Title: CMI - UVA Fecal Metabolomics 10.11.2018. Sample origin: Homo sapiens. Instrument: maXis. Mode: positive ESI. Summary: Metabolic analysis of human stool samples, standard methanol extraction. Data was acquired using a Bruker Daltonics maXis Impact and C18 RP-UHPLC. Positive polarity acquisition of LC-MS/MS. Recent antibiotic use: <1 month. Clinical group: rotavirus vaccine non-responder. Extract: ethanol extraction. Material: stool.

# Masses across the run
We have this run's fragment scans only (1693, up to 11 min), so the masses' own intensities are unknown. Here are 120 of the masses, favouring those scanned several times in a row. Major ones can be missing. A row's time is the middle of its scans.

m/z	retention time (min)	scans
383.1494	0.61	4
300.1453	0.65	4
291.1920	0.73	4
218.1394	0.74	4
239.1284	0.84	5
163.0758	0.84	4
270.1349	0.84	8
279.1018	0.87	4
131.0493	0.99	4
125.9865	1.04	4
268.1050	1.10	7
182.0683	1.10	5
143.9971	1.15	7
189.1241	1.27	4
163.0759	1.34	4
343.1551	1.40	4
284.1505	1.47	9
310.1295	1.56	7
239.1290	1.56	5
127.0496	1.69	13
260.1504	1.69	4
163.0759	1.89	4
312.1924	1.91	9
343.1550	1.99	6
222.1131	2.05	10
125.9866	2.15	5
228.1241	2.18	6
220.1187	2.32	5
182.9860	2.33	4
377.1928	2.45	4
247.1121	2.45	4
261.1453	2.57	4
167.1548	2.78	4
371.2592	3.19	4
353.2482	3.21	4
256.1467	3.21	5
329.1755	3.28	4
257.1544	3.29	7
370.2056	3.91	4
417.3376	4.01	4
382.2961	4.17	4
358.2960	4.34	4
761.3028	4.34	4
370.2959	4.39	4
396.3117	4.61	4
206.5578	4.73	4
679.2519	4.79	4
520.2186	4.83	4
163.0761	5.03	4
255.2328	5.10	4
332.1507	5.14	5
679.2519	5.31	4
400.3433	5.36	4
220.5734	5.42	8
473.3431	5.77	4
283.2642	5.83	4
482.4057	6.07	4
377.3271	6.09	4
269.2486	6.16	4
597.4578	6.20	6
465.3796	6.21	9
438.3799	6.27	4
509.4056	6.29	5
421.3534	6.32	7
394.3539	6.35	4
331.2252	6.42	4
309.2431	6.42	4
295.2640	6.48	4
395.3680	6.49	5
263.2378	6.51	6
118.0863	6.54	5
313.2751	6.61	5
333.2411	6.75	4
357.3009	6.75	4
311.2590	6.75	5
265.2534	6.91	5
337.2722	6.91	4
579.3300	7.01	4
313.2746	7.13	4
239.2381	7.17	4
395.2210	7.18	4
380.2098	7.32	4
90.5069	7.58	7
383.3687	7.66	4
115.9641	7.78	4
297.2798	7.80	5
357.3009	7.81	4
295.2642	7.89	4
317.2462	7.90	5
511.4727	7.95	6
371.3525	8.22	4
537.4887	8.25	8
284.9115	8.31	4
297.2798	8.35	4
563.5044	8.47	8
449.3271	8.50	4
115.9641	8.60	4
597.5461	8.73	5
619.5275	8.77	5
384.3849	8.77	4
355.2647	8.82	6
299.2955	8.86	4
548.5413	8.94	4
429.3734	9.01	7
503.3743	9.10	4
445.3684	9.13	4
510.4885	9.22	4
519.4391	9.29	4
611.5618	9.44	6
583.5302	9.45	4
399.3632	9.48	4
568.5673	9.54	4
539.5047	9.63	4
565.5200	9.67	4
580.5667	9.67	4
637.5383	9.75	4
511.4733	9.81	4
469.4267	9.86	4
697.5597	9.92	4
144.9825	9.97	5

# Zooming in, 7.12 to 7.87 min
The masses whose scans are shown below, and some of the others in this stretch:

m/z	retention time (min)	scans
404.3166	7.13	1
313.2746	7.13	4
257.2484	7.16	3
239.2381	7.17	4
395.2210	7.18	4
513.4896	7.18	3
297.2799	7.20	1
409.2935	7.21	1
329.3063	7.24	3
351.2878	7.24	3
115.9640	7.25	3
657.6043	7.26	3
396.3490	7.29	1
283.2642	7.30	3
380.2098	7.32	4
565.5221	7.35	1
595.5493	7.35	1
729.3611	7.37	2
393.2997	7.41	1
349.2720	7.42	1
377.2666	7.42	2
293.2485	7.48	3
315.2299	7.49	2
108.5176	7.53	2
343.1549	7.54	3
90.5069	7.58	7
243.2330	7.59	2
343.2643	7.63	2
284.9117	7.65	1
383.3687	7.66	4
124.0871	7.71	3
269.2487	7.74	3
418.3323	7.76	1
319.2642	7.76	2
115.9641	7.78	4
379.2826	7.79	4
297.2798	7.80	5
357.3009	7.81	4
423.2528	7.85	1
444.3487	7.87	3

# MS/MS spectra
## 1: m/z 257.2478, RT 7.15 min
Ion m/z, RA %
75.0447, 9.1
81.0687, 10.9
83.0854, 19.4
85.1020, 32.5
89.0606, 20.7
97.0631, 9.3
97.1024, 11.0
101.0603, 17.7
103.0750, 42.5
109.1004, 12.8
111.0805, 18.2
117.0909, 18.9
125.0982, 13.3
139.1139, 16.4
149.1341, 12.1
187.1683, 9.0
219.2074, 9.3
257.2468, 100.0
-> Ion formula C16H33O2+; adduct and structure open. Class: Fatty Acyls. Possibly formed in the source.
Peak assignments:
  75.0447 C3H7O2+
  83.0854 C6H11+
  85.1020 C6H13+
  101.0603 C5H9O2+
  103.0750 C5H11O2+
  109.1004 C8H13+
  111.0805 C7H11O+
  117.0909 C6H13O2+
  257.2468 C16H33O2+ precursor

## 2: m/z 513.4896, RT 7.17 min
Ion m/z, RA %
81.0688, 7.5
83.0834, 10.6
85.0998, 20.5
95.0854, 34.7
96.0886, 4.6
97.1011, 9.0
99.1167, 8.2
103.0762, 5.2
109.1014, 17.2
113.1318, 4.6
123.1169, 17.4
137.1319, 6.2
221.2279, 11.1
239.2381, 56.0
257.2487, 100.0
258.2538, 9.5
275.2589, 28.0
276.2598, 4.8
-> Ion formula C32H65O4+; adduct and structure open.
Peak assignments:
  95.0854 C7H11+
  97.1011 C7H13+
  99.1167 C7H15+
  103.0762 C5H11O2+
  109.1014 C8H13+
  113.1318 C8H17+
  123.1169 C9H15+
  137.1319 C10H17+
  239.2381 C16H31O+
  257.2487 C16H33O2+
  275.2589 C16H35O3+

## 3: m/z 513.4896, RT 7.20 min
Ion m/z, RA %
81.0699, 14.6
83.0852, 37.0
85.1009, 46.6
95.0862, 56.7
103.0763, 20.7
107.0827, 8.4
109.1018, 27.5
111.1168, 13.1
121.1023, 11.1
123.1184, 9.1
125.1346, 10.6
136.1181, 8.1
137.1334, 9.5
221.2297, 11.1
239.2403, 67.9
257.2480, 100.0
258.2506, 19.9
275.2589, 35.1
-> Ion formula C32H65O4+; adduct and structure open.
Peak assignments:
  81.0699 C6H9+
  83.0852 C6H11+
  85.1009 C6H13+
  95.0862 C7H11+
  103.0763 C5H11O2+
  109.1018 C8H13+
  111.1168 C8H15+
  121.1023 C9H13+
  137.1334 C10H17+
  257.2480 C16H33O2+
  275.2589 C16H35O3+

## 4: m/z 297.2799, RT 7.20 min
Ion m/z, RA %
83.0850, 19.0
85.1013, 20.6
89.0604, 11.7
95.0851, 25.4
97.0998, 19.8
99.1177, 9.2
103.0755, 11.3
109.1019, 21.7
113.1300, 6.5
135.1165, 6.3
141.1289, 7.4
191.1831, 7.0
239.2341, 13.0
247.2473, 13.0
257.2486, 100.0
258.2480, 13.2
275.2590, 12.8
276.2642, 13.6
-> Ion formula C19H37O2+; adduct and structure open. Class: Fatty Acyls.
Peak assignments:
  83.0850 C6H11+
  85.1013 C6H13+
  95.0851 C7H11+
  99.1177 C7H15+
  103.0755 C5H11O2+
  109.1019 C8H13+
  135.1165 C10H15+
  257.2486 C16H33O2+ loss of C3H4

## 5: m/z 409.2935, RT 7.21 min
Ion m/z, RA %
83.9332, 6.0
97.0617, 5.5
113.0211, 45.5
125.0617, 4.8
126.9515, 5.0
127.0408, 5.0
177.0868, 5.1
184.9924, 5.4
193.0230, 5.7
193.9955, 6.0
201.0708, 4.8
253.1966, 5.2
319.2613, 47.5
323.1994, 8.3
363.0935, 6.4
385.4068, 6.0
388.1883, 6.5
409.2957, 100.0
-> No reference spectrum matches. No formula scored well.

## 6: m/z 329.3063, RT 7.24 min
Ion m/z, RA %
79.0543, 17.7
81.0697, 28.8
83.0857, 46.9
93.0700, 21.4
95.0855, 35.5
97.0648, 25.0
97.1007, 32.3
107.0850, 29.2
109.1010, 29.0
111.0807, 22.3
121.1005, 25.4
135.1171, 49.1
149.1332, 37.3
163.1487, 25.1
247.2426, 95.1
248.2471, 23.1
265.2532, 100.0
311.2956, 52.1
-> Level 3: related to MG 18:1, with -CO (-27.9949 Da). (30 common, 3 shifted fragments) Formula C20H40O3, [M+H]+. Treat the relationship as a lead only.
Peak assignments:
  81.0697 C6H9+
  83.0857 C6H11+
  93.0700 C7H9+
  95.0855 C7H11+
  97.0648 C6H9O+
  97.1007 C7H13+
  107.0850 C8H11+
  109.1010 C8H13+
  111.0807 C7H11O+
  121.1005 C9H13+
  135.1171 C10H15+
  149.1332 C11H17+
  163.1487 C12H19+
  247.2426 C18H31+
  265.2532 C18H33O+
  311.2956 C20H39O2+ loss of H2O

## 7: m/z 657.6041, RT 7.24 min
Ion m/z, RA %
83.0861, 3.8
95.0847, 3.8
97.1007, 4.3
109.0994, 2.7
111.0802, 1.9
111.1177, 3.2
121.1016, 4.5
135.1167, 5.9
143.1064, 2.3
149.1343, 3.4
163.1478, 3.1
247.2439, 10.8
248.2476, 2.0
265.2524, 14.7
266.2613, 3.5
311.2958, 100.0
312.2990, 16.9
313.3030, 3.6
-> Ion formula C40H81O6+; adduct and structure open. Class: Fatty Acyls.
Peak assignments:
  97.1007 C7H13+
  121.1016 C9H13+
  135.1167 C10H15+
  265.2524 C18H33O+
  311.2958 C20H39O2+

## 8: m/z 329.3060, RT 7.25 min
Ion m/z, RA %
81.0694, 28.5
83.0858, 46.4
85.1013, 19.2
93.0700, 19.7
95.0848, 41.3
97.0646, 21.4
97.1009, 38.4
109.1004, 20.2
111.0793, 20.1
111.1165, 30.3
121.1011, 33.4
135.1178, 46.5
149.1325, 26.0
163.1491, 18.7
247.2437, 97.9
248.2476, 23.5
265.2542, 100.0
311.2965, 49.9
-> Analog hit: MG 18:1 | [M+H]+ | delta -27.9949 | -CO. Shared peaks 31, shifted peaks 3. Formula C20H40O3, [M+H]+. The link is tentative.
Peak assignments:
  81.0694 C6H9+
  83.0858 C6H11+
  85.1013 C6H13+
  93.0700 C7H9+
  95.0848 C7H11+
  97.0646 C6H9O+
  97.1009 C7H13+
  109.1004 C8H13+
  111.1165 C8H15+
  121.1011 C9H13+
  135.1178 C10H15+
  149.1325 C11H17+
  163.1491 C12H19+
  247.2437 C18H31+
  265.2542 C18H33O+
  311.2965 C20H39O2+ loss of H2O

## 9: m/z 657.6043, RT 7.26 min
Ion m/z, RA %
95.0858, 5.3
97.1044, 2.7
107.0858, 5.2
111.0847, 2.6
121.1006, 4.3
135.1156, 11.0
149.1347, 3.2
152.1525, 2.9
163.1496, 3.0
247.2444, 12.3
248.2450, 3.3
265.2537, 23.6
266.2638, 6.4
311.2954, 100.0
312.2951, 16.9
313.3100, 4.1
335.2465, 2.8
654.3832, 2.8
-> Ion formula C40H81O6+; adduct and structure open. Class: Fatty Acyls. Another ion of the same compound would help confirm this.
Peak assignments:
  95.0858 C7H11+
  107.0858 C8H11+
  121.1006 C9H13+
  265.2537 C18H33O+
  311.2954 C20H39O2+
  313.3100 C20H41O2+

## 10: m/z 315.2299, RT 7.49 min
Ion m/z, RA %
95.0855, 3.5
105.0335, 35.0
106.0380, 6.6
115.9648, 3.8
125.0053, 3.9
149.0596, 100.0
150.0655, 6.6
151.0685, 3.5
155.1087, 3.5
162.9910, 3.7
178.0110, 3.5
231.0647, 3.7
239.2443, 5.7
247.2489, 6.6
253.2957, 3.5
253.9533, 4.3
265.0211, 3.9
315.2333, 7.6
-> Ion formula C19H32NaO2+; adduct and structure open. Another ion of the same compound would help confirm this.

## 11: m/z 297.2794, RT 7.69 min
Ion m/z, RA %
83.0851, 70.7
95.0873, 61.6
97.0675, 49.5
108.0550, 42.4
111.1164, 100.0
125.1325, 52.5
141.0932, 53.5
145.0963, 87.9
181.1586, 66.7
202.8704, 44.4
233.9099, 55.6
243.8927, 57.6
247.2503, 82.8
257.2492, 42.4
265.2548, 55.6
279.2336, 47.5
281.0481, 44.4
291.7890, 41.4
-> Tentative composition C19H37O2+. Some main peaks are unassigned, so the spectrum may be mixed.

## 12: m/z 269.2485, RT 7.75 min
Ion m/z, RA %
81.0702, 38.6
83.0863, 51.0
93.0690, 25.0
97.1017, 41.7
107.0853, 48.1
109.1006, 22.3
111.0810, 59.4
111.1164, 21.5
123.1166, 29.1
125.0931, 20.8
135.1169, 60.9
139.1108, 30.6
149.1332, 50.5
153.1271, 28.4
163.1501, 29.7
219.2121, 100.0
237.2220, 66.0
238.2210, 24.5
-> Ion formula C17H33O2+; adduct and structure open. Class: Fatty Acyls.
Peak assignments:
  81.0702 C6H9+
  83.0863 C6H11+
  93.0690 C7H9+
  97.1017 C7H13+
  107.0853 C8H11+
  109.1006 C8H13+
  111.0810 C7H11O+
  111.1164 C8H15+
  123.1166 C9H15+
  135.1169 C10H15+
  153.1271 C10H17O+
  219.2121 C16H27+
  237.2220 C16H29O+ loss of CH4O
Chance of each structure for C17H34O3 [M+H-H2O]+:
  0.07 methyl 7-hydroxyhexadecanoate, CCCCCCCCCC(O)CCCCCC(=O)OC
  0.07 methyl 10-hydroxyhexadecanoate, CCCCCCC(O)CCCCCCCCC(=O)OC
  0.06 methyl 8-hydroxyhexadecanoate, CCCCCCCCC(O)CCCCCCC(=O)OC
  0.05 methyl 6-hydroxyhexadecanoate, CCCCCCCCCCC(O)CCCCC(=O)OC
  0.03 methyl 9-hydroxyhexadecanoate, CCCCCCCC(O)CCCCCCCC(=O)OC
  0.72 none of these

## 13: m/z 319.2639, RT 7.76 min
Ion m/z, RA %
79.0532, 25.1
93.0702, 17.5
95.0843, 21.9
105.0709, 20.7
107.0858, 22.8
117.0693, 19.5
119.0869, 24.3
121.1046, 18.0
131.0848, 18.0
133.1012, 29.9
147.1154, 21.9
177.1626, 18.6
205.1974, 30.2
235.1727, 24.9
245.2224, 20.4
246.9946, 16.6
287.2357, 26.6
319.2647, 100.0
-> Ion formula C21H35O2+; adduct and structure open.

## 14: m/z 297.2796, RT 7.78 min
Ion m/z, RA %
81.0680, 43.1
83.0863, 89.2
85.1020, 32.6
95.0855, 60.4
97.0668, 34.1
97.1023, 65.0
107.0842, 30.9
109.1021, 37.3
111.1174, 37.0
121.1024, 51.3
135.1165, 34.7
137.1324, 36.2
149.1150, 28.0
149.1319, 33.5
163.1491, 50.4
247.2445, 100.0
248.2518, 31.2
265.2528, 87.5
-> Ion formula C19H37O2+; adduct and structure open.

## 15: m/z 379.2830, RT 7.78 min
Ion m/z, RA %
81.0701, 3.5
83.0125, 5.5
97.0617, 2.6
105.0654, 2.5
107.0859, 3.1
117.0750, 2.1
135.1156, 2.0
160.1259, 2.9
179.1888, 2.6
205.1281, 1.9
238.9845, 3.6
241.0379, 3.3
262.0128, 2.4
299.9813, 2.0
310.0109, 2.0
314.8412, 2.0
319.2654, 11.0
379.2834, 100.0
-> Tentative composition C21H40NaO4+.

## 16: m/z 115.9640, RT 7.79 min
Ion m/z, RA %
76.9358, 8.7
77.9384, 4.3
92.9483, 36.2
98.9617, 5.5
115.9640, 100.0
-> Likely inorganic or metal-containing ion.

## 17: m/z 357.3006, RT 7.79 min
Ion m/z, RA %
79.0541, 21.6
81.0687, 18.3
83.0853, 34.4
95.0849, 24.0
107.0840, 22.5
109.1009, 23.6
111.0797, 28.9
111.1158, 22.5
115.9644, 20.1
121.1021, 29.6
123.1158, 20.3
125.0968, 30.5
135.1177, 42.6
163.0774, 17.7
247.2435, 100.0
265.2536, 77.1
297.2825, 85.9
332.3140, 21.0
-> Ion formula C21H41O4+; adduct and structure open.

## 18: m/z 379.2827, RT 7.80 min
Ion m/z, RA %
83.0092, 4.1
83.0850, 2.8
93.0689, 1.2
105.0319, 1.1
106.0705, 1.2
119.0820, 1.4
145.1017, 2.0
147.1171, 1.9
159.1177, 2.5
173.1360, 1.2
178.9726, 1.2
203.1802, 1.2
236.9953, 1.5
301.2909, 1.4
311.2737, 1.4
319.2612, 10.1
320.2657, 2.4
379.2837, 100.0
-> Tentative composition C21H40NaO4+.
Peak assignments:
  83.0850 C6H11+
  105.0319 C5H6NaO+
  145.1017 C11H13+
  147.1171 C11H15+
  159.1177 C12H15+
  203.1802 C15H23+
  319.2612 C19H36NaO2+ loss of C2H4O2
  379.2837 C21H40NaO4+ precursor

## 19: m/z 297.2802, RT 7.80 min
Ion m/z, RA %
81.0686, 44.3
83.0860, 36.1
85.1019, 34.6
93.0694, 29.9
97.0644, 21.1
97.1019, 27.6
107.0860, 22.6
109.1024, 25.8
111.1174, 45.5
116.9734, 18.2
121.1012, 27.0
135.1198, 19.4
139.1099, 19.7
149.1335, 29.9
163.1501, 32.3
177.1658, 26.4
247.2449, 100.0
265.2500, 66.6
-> Ion formula C19H37O2+; adduct and structure open. Some main peaks are unassigned, so the spectrum may be mixed.

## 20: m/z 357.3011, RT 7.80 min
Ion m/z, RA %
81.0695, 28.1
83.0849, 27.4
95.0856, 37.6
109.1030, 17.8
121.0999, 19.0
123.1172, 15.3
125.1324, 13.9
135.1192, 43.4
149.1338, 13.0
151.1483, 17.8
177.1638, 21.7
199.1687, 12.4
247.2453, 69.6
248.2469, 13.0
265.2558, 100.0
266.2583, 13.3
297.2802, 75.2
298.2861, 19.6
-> Ion formula C21H41O4+; adduct and structure open.

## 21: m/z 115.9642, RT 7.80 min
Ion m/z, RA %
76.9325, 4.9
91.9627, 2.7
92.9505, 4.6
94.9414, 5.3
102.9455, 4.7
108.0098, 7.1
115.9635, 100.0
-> Likely inorganic or metal-containing ion.

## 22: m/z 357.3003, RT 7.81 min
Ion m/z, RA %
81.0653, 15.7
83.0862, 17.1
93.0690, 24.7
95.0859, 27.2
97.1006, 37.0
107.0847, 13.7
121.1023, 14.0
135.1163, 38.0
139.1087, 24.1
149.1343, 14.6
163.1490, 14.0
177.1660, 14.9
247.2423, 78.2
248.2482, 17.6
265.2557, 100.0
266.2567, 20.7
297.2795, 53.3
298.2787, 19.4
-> Ion formula C21H41O4+; adduct and structure open.

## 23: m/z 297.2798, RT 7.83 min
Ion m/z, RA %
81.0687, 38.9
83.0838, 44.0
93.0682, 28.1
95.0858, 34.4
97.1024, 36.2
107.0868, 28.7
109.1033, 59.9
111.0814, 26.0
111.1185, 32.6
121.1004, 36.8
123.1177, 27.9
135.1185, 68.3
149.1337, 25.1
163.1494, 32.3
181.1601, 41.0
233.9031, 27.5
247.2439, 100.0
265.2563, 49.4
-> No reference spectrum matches. No formula scored well. By mass alone: 123.1177 C9H15+, 111.0814 C7H11O+, 95.0858 C7H11+.

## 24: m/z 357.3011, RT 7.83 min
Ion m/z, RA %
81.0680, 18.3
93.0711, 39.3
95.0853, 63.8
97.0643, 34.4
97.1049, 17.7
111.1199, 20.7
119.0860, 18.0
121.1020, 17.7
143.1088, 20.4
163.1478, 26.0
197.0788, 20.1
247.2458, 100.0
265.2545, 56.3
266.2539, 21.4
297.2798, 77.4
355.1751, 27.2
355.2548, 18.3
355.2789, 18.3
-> Ion formula C21H41O4+; adduct and structure open. Some main peaks are unassigned, so the spectrum may be mixed.

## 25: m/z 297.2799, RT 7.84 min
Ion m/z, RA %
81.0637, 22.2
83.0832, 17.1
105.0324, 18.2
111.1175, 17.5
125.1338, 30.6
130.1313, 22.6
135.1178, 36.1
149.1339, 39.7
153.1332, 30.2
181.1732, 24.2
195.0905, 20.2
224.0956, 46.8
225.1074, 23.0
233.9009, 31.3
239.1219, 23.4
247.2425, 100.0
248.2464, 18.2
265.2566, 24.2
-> A weak lead: FA 18:1 methyl ester, C19H36O2, [M+H]+. Some main peaks are unassigned, so the spectrum may be mixed.

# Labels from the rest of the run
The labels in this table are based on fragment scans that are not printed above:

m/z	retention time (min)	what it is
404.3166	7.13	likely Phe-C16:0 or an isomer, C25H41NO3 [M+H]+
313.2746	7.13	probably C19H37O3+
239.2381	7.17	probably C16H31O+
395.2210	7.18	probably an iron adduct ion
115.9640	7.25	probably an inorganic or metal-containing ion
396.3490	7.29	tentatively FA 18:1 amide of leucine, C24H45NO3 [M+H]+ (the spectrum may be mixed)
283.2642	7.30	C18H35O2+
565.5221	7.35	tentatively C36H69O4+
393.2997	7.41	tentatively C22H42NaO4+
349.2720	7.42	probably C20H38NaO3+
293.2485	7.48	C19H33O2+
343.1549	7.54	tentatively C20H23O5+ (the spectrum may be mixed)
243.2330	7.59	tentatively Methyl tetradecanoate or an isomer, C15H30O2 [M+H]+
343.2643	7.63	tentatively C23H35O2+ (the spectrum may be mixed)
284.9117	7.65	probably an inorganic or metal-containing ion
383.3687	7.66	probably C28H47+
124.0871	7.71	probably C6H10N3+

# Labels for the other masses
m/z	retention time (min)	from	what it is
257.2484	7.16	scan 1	C16H33O2+
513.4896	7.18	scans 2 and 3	C32H65O4+
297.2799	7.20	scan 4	C19H37O2+
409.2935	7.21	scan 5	unknown
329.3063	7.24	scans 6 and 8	probably C20H40O3 [M+H]+
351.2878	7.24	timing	probably [M+Na]+ of the molecule that gives 329.3063 (C20H40O3)
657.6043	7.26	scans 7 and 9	C40H81O6+
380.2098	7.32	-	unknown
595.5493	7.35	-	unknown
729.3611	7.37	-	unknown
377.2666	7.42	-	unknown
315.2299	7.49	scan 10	probably C19H32NaO2+
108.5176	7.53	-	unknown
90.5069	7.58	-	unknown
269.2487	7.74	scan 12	C17H33O2+
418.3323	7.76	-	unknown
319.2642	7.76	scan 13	probably C21H35O2+
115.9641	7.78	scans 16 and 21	probably an inorganic or metal-containing ion
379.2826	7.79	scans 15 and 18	tentatively C21H40NaO4+
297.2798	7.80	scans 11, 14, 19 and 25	tentatively FA 18:1 methyl ester, C19H36O2 [M+H]+ (the spectrum may be mixed)
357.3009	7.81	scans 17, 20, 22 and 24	probably C21H41O4+
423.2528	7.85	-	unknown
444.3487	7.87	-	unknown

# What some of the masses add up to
- At 7.24 min, 2 masses probably come from one molecule, C20H40O3: 329.3063 [M+H]+ and 351.2878 [M+Na]+.